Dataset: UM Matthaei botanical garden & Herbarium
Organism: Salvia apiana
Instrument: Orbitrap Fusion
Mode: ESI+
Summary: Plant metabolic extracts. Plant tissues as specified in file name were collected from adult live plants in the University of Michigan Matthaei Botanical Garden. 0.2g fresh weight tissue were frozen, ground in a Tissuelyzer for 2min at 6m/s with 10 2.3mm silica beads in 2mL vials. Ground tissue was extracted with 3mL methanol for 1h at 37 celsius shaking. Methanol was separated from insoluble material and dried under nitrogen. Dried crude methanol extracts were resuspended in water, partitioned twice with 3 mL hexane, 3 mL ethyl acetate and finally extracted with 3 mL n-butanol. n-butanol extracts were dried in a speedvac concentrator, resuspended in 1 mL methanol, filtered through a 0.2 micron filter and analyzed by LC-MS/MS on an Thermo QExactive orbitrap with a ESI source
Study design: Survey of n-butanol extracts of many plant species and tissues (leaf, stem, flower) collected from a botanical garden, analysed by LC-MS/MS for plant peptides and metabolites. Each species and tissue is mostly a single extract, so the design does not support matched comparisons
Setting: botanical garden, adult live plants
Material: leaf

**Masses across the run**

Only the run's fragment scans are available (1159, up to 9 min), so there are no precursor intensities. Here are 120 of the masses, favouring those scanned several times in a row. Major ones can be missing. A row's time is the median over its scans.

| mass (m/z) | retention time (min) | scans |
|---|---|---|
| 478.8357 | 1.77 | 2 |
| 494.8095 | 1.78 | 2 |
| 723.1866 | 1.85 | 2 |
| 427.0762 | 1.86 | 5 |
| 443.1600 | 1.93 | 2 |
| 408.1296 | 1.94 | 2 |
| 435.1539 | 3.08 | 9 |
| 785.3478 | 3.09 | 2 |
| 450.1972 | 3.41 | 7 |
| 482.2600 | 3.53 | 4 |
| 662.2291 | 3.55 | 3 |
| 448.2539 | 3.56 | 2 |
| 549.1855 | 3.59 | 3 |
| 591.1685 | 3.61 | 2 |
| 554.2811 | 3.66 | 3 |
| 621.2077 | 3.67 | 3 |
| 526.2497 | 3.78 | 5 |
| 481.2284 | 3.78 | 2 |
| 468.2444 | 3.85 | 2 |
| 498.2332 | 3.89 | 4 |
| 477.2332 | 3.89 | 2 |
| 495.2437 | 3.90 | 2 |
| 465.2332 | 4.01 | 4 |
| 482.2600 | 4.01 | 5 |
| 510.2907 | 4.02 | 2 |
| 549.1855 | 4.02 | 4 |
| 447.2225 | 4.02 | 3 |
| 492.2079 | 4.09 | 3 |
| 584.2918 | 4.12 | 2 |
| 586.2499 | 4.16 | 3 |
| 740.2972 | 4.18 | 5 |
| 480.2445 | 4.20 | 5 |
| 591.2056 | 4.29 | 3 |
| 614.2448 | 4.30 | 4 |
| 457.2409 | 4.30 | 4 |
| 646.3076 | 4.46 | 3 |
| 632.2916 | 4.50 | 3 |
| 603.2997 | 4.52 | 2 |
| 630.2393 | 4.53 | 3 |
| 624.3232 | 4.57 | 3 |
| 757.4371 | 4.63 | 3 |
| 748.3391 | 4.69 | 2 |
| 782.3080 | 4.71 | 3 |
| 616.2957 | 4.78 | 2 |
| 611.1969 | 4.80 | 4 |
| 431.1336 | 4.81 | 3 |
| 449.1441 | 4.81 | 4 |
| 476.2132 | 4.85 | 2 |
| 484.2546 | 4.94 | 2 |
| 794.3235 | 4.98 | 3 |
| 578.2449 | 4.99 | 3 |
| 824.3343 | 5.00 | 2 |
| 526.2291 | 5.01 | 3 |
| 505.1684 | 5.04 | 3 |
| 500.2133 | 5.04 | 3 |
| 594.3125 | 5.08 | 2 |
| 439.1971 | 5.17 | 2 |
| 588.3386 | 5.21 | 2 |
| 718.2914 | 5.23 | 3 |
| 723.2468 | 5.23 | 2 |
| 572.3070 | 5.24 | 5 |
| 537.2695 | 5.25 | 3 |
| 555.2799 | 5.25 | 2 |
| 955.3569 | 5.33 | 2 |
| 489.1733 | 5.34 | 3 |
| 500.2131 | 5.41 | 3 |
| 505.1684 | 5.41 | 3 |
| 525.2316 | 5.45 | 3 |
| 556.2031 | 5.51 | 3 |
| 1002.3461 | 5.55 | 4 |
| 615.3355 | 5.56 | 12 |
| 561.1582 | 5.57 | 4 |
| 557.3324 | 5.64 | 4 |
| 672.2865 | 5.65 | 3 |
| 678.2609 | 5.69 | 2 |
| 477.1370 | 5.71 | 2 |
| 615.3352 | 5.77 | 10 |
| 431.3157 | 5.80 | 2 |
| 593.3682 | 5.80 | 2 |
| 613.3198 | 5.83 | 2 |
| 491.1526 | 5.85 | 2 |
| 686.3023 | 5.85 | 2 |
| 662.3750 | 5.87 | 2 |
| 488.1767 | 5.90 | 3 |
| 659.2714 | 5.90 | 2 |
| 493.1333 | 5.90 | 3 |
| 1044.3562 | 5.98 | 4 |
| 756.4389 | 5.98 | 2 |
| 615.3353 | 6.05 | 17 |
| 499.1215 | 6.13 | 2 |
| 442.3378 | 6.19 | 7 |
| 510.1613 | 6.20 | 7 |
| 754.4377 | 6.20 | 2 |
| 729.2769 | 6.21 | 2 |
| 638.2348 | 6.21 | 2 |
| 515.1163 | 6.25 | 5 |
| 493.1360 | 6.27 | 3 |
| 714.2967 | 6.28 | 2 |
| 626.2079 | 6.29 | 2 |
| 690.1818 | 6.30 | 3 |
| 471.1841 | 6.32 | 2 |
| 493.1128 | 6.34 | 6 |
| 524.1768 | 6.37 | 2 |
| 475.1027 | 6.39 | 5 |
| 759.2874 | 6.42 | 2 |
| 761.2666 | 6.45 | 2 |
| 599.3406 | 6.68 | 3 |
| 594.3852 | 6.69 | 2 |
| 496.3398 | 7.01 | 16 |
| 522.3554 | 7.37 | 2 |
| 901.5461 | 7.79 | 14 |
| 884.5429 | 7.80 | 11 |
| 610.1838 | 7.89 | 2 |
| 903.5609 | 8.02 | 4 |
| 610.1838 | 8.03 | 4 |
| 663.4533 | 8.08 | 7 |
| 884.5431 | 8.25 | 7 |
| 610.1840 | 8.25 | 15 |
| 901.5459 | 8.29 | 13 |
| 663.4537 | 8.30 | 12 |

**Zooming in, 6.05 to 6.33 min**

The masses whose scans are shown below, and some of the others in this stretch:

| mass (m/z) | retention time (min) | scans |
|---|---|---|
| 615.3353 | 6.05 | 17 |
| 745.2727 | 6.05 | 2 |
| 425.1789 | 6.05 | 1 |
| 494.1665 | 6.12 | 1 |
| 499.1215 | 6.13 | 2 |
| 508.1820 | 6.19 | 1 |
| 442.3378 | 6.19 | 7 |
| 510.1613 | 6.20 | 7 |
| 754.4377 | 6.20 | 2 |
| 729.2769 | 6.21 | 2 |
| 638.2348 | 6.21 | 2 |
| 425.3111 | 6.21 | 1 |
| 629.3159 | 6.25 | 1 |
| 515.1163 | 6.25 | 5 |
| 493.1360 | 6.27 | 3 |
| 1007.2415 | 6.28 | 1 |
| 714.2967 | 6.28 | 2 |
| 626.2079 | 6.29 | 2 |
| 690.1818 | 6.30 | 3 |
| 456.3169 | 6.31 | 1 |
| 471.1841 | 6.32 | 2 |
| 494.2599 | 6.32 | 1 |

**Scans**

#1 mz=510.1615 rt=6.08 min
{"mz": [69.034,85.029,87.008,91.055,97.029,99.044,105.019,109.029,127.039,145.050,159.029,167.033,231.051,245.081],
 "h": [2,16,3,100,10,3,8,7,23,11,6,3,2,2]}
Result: Likely formula C23H24O12 ([M+NH4]+, ion C23H28NO12+).
Peaks: 159.029 C6H7O5+; 145.050 C6H9O4+; 127.039 C6H7O3+; 109.029 C6H5O2+; 105.019 C3H5O4+; 97.029 C5H5O2+; 91.055 C7H7+; 85.029 C4H5O2+

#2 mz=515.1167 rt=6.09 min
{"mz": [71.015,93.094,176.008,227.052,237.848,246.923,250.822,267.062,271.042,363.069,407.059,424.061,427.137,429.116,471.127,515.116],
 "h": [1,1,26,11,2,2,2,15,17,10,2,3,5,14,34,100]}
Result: Appears at about the same time as scan 1, and together they fit one molecule, C23H24O12, as [M+NH4]+ there and [M+Na]+ here. That would make the ion C23H24NaO12+.
Peaks: 515.116 precursor; 471.127 C22H24NaO10+ (CO2 lost); 429.116 C20H22NaO9+ (C3H2O3 lost); 363.069 C15H16NaO9+ (C8H8O3 lost); 271.042 C9H12NaO8+; 267.062 C14H12NaO4+; 227.052 C8H12NaO6+; 176.008 C7H5NaO4+•

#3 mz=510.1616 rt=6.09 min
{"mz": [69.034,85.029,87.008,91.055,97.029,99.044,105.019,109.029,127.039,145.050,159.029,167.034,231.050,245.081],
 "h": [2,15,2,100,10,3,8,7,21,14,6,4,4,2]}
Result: Likely formula C23H24O12 ([M+NH4]+, ion C23H28NO12+).
Peaks: 159.029 C6H7O5+; 145.050 C6H9O4+; 127.039 C6H7O3+; 109.029 C6H5O2+; 105.019 C3H5O4+; 97.029 C5H5O2+; 91.055 C7H7+; 85.029 C4H5O2+

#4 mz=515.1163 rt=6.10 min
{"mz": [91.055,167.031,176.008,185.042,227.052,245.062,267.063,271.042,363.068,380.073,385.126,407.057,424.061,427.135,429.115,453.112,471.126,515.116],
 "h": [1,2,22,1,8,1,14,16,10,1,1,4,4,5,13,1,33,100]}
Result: Comes out with scan 1, and the two masses fit one molecule, C23H24O12, as [M+NH4]+ there and [M+Na]+ here. So this ion is probably C23H24NaO12+.
Peaks: 515.116 precursor; 471.126 C22H24NaO10+ (CO2 lost); 429.115 C20H22NaO9+ (C3H2O3 lost); 427.135 C21H24NaO8+ (C2O4 lost); 424.061 C16H17NaO12+•; 407.057 C16H16NaO11+ (C7H8O lost); 363.068 C15H16NaO9+ (C8H8O3 lost); 271.042 C9H12NaO8+; 267.063 C14H12NaO4+; 227.052 C8H12NaO6+; 176.008 C7H5NaO4+•; 167.031 C6H8NaO4+

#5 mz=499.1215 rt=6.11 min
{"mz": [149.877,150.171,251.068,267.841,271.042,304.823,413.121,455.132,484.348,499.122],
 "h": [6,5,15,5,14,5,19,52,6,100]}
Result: Likely formula C23H24O11 ([M+Na]+, ion C23H24NaO11+).
Structure candidates for C23H24O11 [M+Na]+, most likely first: O=C(O)CC(=O)OCC1OC(Oc2ccccc2COC(=O)c2ccccc2)C(O)C(O)C1O (in silico), p=20%; something else, p=80%
Peaks: 499.122 precursor; 455.132 C22H24NaO9+ (CO2 lost); 413.121 C20H22NaO8+ (C3H2O3 lost); 271.042 C9H12NaO8+; 251.068 C14H12NaO3+

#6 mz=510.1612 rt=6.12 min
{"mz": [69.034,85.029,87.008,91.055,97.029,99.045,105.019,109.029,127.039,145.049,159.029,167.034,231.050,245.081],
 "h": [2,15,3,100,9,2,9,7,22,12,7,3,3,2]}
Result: Likely formula C23H24O12 ([M+NH4]+, ion C23H28NO12+).
Peaks: 159.029 C6H7O5+; 145.049 C6H9O4+; 127.039 C6H7O3+; 109.029 C6H5O2+; 105.019 C3H5O4+; 97.029 C5H5O2+; 91.055 C7H7+; 85.029 C4H5O2+

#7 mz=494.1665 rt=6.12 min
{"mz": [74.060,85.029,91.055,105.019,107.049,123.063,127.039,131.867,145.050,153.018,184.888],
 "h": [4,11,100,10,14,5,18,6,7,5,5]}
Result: Comes out with scan 5, and together they fit one molecule, C23H24O11, as [M+Na]+ there and [M+NH4]+ here. So this ion is probably C23H28NO11+.
Peaks: 153.018 C7H5O4+; 145.050 C6H9O4+; 127.039 C6H7O3+; 107.049 C7H7O+; 105.019 C3H5O4+; 91.055 C7H7+; 85.029 C4H5O2+

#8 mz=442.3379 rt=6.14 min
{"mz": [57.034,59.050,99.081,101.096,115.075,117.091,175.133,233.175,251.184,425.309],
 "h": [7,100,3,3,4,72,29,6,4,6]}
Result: Likely PPG (7), CC(O)COC(C)COC(C)COC(C)COC(C)COC(C)COC(C)CO (C21H44O8, [M+NH4]+). Class: Organooxygen compounds.
Structure candidates for C21H44O8 [M+NH4]+, most likely first: PPG (7), CC(O)COC(C)COC(C)COC(C)COC(C)COC(C)COC(C)CO, p=86%; CC(O)COCC(C)OCC(C)OCC(C)OCC(C)OCC(C)OCC(C)O, p=3%; something else, p=11%
Peaks: 425.309 C21H45O8+ (NH3 lost); 233.175 C12H25O4+; 175.133 C9H19O3+; 117.091 C6H13O2+; 59.050 C3H7O+; 57.034 C3H5O+

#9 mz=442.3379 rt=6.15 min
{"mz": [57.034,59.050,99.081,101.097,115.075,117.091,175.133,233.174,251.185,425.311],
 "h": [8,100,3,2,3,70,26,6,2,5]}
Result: Likely PPG (7), CC(O)COC(C)COC(C)COC(C)COC(C)COC(C)COC(C)CO (C21H44O8, [M+NH4]+). Class: Organooxygen compounds.
Structure candidates for C21H44O8 [M+NH4]+, most likely first: PPG (7), CC(O)COC(C)COC(C)COC(C)COC(C)COC(C)COC(C)CO, p=86%; CC(O)COCC(C)OCC(C)OCC(C)OCC(C)OCC(C)OCC(C)O, p=3%; something else, p=11%
Peaks: 425.311 C21H45O8+ (NH3 lost); 233.174 C12H25O4+; 175.133 C9H19O3+; 117.091 C6H13O2+; 59.050 C3H7O+; 57.034 C3H5O+

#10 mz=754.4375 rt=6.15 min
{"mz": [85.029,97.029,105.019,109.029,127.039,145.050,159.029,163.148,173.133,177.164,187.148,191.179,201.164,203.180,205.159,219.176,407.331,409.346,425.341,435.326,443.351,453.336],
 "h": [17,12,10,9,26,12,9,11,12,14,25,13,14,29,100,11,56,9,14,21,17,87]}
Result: Likely formula C39H60O13 ([M+NH4]+, ion C39H64NO13+). Class: Prenol lipids.
Peaks: 453.336 C30H45O3+; 443.351 C29H47O3+; 435.326 C30H43O2+; 425.341 C29H45O2+; 409.346 C29H45O+; 407.331 C29H43O+; 205.159 C14H21O+; 203.180 C15H23+; 201.164 C15H21+; 191.179 C14H23+; 187.148 C14H19+; 177.164 C13H21+; 173.133 C13H17+; 163.148 C12H19+; 159.029 C6H7O5+; 145.050 C6H9O4+; 127.039 C6H7O3+; 109.029 C6H5O2+; 105.019 C3H5O4+; 97.029 C5H5O2+; 85.029 C4H5O2+

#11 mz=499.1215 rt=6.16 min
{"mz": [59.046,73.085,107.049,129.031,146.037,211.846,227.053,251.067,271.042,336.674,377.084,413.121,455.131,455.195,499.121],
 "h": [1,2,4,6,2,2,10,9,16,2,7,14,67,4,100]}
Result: Likely formula C23H24O11 ([M+Na]+, ion C23H24NaO11+).
Structure candidates for C23H24O11 [M+Na]+, most likely first: O=C(O)CC(=O)OCC1OC(Oc2ccccc2COC(=O)c2ccccc2)C(O)C(O)C1O (in silico), p=20%; something else, p=80%
Peaks: 499.121 precursor; 455.131 C22H24NaO9+ (CO2 lost); 413.121 C20H22NaO8+ (C3H2O3 lost); 377.084 C16H18NaO9+ (C7H6O2 lost); 271.042 C9H12NaO8+; 251.067 C14H12NaO3+; 227.053 C8H12NaO6+; 129.031 C7H6NaO+; 107.049 C7H7O+

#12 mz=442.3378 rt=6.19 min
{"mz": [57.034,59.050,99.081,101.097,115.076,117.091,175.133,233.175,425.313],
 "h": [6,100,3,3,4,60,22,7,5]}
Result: Likely PPG (7), CC(O)COC(C)COC(C)COC(C)COC(C)COC(C)COC(C)CO (C21H44O8, [M+NH4]+). Class: Organooxygen compounds.
Structure candidates for C21H44O8 [M+NH4]+, most likely first: PPG (7), CC(O)COC(C)COC(C)COC(C)COC(C)COC(C)COC(C)CO, p=86%; CC(O)COCC(C)OCC(C)OCC(C)OCC(C)OCC(C)OCC(C)O, p=3%; something else, p=11%
Peaks: 425.313 C21H45O8+ (NH3 lost); 233.175 C12H25O4+; 175.133 C9H19O3+; 117.091 C6H13O2+; 115.076 C6H11O2+; 59.050 C3H7O+; 57.034 C3H5O+

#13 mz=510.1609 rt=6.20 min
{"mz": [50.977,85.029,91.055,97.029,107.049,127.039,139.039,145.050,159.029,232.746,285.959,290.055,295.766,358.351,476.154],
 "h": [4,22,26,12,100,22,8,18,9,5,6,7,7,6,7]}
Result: Likely formula C23H24O12 ([M+NH4]+, ion C23H28NO12+).
Structure candidates for C23H24O12 [M+NH4]+, most likely first: O=C(O)CC(=O)OCC1OC(Oc2ccccc2COC(=O)c2ccccc2O)C(O)C(O)C1O (in silico), p=11%; something else, p=89%
Peaks: 159.029 C6H7O5+; 145.050 C6H9O4+; 139.039 C7H7O3+; 127.039 C6H7O3+; 107.049 C7H7O+; 97.029 C5H5O2+; 91.055 C7H7+; 85.029 C4H5O2+

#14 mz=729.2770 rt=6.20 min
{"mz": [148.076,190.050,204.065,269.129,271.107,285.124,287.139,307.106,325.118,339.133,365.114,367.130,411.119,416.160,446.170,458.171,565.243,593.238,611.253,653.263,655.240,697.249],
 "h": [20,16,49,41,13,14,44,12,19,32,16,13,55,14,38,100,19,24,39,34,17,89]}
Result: C38H40N4O11, seen as [M+H]+. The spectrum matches Sao-PxB, C=CC1=C(C)C(=Cc2[nH]c(C3c4[nH]c(Cc5[nH]c(C=O)c(C)c5CCOC(=O)CC(=O)O)c(C)c4C(=O)C3C(=O)OC)c(CCC(=O)O)c2C)NC1=O (MSI level 2).
Peaks: 697.249 C37H37N4O10+ (CH4O lost); 655.240 C35H35N4O9+ (C3H6O2 lost); 653.263 C36H37N4O8+ (C2H4O3 lost); 611.253 C34H35N4O7+ (C4H6O4 lost); 458.171 C26H24N3O5+; 446.170 C25H24N3O5+; 416.160 C24H22N3O4+; 411.119 C21H19N2O7+; 367.130 C20H19N2O5+; 365.114 C20H17N2O5+; 339.133 C19H19N2O4+; 325.118 C18H17N2O4+; 307.106 C15H17NO6+•; 287.139 C16H19N2O3+ from *c1[nH]c(C=C2NC(=O)C(C=C)=C2C)c(C)c1CCC(=O)O; 285.124 C16H17N2O3+ from *c1[nH]c(C=C2NC(=O)C(C=C)=C2C)c(C)c1CCC(=O)O; 271.107 C15H15N2O3+; 269.129 C16H17N2O2+; 204.065 C11H10NO3+; 190.050 C10H8NO3+; 148.076 C9H10NO+

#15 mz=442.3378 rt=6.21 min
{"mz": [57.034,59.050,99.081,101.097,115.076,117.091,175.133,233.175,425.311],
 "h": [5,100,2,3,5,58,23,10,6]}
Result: Likely PPG (7), CC(O)COC(C)COC(C)COC(C)COC(C)COC(C)COC(C)CO (C21H44O8, [M+NH4]+). Class: Organooxygen compounds.
Structure candidates for C21H44O8 [M+NH4]+, most likely first: PPG (7), CC(O)COC(C)COC(C)COC(C)COC(C)COC(C)COC(C)CO, p=86%; CC(O)COCC(C)OCC(C)OCC(C)OCC(C)OCC(C)OCC(C)O, p=3%; something else, p=11%
Peaks: 425.311 C21H45O8+ (NH3 lost); 233.175 C12H25O4+; 175.133 C9H19O3+; 117.091 C6H13O2+; 115.076 C6H11O2+; 59.050 C3H7O+; 57.034 C3H5O+

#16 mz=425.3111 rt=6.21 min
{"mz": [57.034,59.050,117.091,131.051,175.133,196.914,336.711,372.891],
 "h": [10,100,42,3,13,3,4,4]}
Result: Elutes with scan 8, and the two masses fit one molecule, C21H44O8, as [M+NH4]+ there and [M+H]+ here. C21H44O8, seen as [M+H]+; assigned to PPG (7), CC(O)COC(C)COC(C)COC(C)COC(C)COC(C)COC(C)CO. Class: Organooxygen compounds.
Structure candidates for C21H44O8 [M+H]+, most likely first: PPG (7), CC(O)COC(C)COC(C)COC(C)COC(C)COC(C)COC(C)CO, p=96%; something else, p=4%
Peaks: 175.133 C9H19O3+; 117.091 C6H13O2+; 59.050 C3H7O+; 57.034 C3H5O+

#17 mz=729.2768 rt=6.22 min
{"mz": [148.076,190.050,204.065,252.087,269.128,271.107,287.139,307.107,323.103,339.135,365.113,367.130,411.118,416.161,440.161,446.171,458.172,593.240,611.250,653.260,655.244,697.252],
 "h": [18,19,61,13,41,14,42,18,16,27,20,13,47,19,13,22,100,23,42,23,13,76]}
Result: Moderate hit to Sao-PxB, C=CC1=C(C)C(=Cc2[nH]c(C3c4[nH]c(Cc5[nH]c(C=O)c(C)c5CCOC(=O)CC(=O)O)c(C)c4C(=O)C3C(=O)OC)c(CCC(=O)O)c2C)NC1=O; C38H40N4O11 as [M+H]+. The formula is firmer than the structure.
Peaks: 697.252 C37H37N4O10+ (CH4O lost); 655.244 C37H37NO10+•; 653.260 C36H37N4O8+ (C2H4O3 lost); 458.172 C26H24N3O5+; 446.171 C25H24N3O5+; 440.161 C26H22N3O4+; 416.161 C24H22N3O4+; 411.118 C21H19N2O7+; 367.130 C20H19N2O5+; 365.113 C20H17N2O5+; 339.135 C19H19N2O4+; 307.107 C18H15N2O3+; 287.139 C16H19N2O3+; 271.107 C15H15N2O3+; 269.128 C16H17N2O2+; 252.087 C12H14NO5+; 204.065 C11H10NO3+; 190.050 C10H8NO3+; 148.076 C9H10NO+

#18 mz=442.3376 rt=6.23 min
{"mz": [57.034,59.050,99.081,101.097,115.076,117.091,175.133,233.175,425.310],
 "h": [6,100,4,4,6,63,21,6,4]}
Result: Likely PPG (7), CC(O)COC(C)COC(C)COC(C)COC(C)COC(C)COC(C)CO (C21H44O8, [M+NH4]+). Class: Organooxygen compounds.
Structure candidates for C21H44O8 [M+NH4]+, most likely first: PPG (7), CC(O)COC(C)COC(C)COC(C)COC(C)COC(C)COC(C)CO, p=86%; CC(O)COCC(C)OCC(C)OCC(C)OCC(C)OCC(C)OCC(C)O, p=3%; something else, p=11%
Peaks: 233.175 C12H25O4+; 175.133 C9H19O3+; 117.091 C6H13O2+; 115.076 C6H11O2+; 59.050 C3H7O+; 57.034 C3H5O+

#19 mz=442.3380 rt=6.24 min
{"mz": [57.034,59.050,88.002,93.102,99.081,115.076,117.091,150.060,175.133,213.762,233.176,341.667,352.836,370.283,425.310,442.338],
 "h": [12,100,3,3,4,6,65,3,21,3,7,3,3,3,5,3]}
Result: Likely PPG (7), CC(O)COC(C)COC(C)COC(C)COC(C)COC(C)COC(C)CO (C21H44O8, [M+NH4]+). Class: Organooxygen compounds.
Structure candidates for C21H44O8 [M+NH4]+, most likely first: PPG (7), CC(O)COC(C)COC(C)COC(C)COC(C)COC(C)COC(C)CO, p=86%; CC(O)COCC(C)OCC(C)OCC(C)OCC(C)OCC(C)OCC(C)O, p=3%; something else, p=11%
Peaks: 442.338 precursor; 425.310 C21H45O8+ (NH3 lost); 233.176 C12H25O4+; 175.133 C9H19O3+; 117.091 C6H13O2+; 115.076 C6H11O2+; 99.081 C6H11O+; 59.050 C3H7O+; 57.034 C3H5O+

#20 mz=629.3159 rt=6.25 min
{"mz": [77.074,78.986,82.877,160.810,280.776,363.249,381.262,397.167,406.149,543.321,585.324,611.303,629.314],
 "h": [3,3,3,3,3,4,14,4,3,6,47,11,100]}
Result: Losses from the precursor: H2O to 611.303, CO2 to 585.324.

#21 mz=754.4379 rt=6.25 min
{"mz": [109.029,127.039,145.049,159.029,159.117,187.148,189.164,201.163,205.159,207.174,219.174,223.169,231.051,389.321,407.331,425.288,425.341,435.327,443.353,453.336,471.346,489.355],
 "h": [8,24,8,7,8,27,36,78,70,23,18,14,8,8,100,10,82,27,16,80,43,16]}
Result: Likely formula C39H60O13 ([M+NH4]+, ion C39H64NO13+). Class: Prenol lipids.
Peaks: 471.346 C30H47O4+; 453.336 C30H45O3+; 443.353 C29H47O3+; 435.327 C30H43O2+; 425.341 C29H45O2+; 425.288 C24H41O6+; 407.331 C29H43O+; 389.321 C29H41+; 231.051 C9H11O7+; 223.169 C14H23O2+; 219.174 C15H23O+; 207.174 C14H23O+; 205.159 C14H21O+; 201.163 C15H21+; 189.164 C14H21+; 187.148 C14H19+; 159.117 C12H15+; 159.029 C6H7O5+; 145.049 C6H9O4+; 127.039 C6H7O3+; 109.029 C6H5O2+

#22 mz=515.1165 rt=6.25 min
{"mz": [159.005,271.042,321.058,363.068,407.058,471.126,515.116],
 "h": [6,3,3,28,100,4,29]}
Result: Comes out with scan 1, and together they fit one molecule, C23H24O12, as [M+NH4]+ there and [M+Na]+ here. So this ion is probably C23H24NaO12+.
Peaks: 515.116 precursor; 407.058 C16H16NaO11+ (C7H8O lost); 363.068 C15H16NaO9+ (C8H8O3 lost); 159.005 C7H4NaO3+

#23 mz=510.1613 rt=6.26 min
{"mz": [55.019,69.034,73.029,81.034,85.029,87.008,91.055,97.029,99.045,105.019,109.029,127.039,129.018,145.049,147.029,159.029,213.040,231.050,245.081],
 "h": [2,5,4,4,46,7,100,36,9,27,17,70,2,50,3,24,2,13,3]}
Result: Likely formula C23H24O12 ([M+NH4]+, ion C23H28NO12+).
Peaks: 231.050 C9H11O7+; 159.029 C6H7O5+; 145.049 C6H9O4+; 127.039 C6H7O3+; 109.029 C6H5O2+; 105.019 C3H5O4+; 99.045 C5H7O2+; 97.029 C5H5O2+; 91.055 C7H7+; 87.008 C3H3O3+; 85.029 C4H5O2+; 81.034 C5H5O+; 73.029 C3H5O2+; 69.034 C4H5O+

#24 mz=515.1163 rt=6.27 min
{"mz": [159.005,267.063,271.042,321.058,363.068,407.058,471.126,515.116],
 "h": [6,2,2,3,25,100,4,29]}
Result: Comes out with scan 1, and the two masses fit one molecule, C23H24O12, as [M+NH4]+ there and [M+Na]+ here. That would make the ion C23H24NaO12+.
Peaks: 515.116 precursor; 407.058 C16H16NaO11+ (C7H8O lost); 363.068 C15H16NaO9+ (C8H8O3 lost); 159.005 C7H4NaO3+

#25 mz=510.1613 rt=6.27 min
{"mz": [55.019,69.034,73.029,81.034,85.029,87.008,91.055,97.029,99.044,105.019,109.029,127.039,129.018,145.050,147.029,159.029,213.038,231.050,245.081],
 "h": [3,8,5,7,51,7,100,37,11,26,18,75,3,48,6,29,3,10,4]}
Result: Likely formula C23H24O12 ([M+NH4]+, ion C23H28NO12+).
Peaks: 231.050 C9H11O7+; 159.029 C6H7O5+; 147.029 C5H7O5+; 145.050 C6H9O4+; 127.039 C6H7O3+; 109.029 C6H5O2+; 105.019 C3H5O4+; 99.044 C5H7O2+; 97.029 C5H5O2+; 91.055 C7H7+; 87.008 C3H3O3+; 85.029 C4H5O2+; 81.034 C5H5O+; 73.029 C3H5O2+; 69.034 C4H5O+

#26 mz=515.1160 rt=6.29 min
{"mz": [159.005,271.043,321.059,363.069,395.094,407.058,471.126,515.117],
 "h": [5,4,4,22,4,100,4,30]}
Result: This mass peaks at the same time as that of scan 1, and together they fit one molecule, C23H24O12, as [M+NH4]+ there and [M+Na]+ here. That would make the ion C23H24NaO12+.
Peaks: 515.117 precursor; 407.058 C16H16NaO11+ (C7H8O lost); 363.069 C15H16NaO9+ (C8H8O3 lost); 321.059 C13H14NaO8+ (C10H10O4 lost); 159.005 C7H4NaO3+

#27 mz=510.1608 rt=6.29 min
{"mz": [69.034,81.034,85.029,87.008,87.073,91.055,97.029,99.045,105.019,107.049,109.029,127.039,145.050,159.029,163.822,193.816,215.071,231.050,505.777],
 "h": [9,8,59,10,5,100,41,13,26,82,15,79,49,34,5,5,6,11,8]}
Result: Likely formula C23H24O12 ([M+NH4]+, ion C23H28NO12+).
Structure candidates for C23H24O12 [M+NH4]+, most likely first: O=C(O)CC(=O)OCC1OC(Oc2ccccc2COC(=O)c2ccccc2O)C(O)C(O)C1O (in silico), p=11%; something else, p=89%
Peaks: 231.050 C9H11O7+; 215.071 C13H11O3+; 159.029 C6H7O5+; 145.050 C6H9O4+; 127.039 C6H7O3+; 109.029 C6H5O2+; 107.049 C7H7O+; 105.019 C3H5O4+; 99.045 C5H7O2+; 97.029 C5H5O2+; 91.055 C7H7+; 87.008 C3H3O3+; 85.029 C4H5O2+; 81.034 C5H5O+; 69.034 C4H5O+

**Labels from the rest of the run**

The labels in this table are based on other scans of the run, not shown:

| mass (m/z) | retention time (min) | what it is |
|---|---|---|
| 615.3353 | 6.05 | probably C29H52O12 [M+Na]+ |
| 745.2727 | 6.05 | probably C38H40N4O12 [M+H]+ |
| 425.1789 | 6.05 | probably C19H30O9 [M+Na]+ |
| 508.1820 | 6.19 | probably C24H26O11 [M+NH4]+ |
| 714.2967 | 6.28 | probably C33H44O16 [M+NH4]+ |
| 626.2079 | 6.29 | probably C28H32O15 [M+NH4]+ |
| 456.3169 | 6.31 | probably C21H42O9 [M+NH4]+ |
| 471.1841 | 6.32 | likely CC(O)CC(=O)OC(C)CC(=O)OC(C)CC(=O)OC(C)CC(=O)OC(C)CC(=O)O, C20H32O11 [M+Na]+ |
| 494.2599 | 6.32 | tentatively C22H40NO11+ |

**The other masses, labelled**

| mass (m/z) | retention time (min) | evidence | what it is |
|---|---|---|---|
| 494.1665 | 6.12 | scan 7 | probably C23H24O11 [M+NH4]+ |
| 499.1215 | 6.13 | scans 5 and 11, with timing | probably [M+Na]+ of the molecule that gives 494.1665 (C23H24O11) |
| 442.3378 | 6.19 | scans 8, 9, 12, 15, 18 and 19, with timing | probably [M+NH4]+ of the molecule that gives 425.3111 (PPG (7)), usually a lab contaminant |
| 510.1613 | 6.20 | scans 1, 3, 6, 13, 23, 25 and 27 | probably C23H24O12 [M+NH4]+ |
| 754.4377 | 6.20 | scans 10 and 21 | probably C39H60O13 [M+NH4]+ |
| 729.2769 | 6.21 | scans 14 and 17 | putatively Sao-PxB, C38H40N4O11 [M+H]+ |
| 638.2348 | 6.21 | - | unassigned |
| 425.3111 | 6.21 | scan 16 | PPG (7), C21H44O8 [M+H]+, usually a lab contaminant |
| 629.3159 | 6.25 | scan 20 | unassigned |
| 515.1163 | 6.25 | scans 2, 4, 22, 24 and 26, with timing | probably [M+Na]+ of the molecule that gives 510.1613 (C23H24O12) |
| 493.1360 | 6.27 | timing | probably [M+H]+ of the molecule that gives 510.1613 (C23H24O12) |
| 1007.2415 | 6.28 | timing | probably [2M+Na]+ of the molecule that gives 510.1613 (C23H24O12) |
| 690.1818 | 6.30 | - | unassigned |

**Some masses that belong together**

- At 6.12 min, 2 masses probably come from one molecule, C23H24O11: 494.1665 [M+NH4]+ and 499.1215 [M+Na]+.
- At 6.20 min, 4 masses probably come from one molecule, C23H24O12: 510.1613 [M+NH4]+, 493.1360 [M+H]+, 515.1163 [M+Na]+ and 1007.2415 [2M+Na]+.
- At 6.21 min, 2 masses probably come from one molecule, PPG (7) (C21H44O8), usually a lab contaminant: 425.3111 [M+H]+ and 442.3378 [M+NH4]+.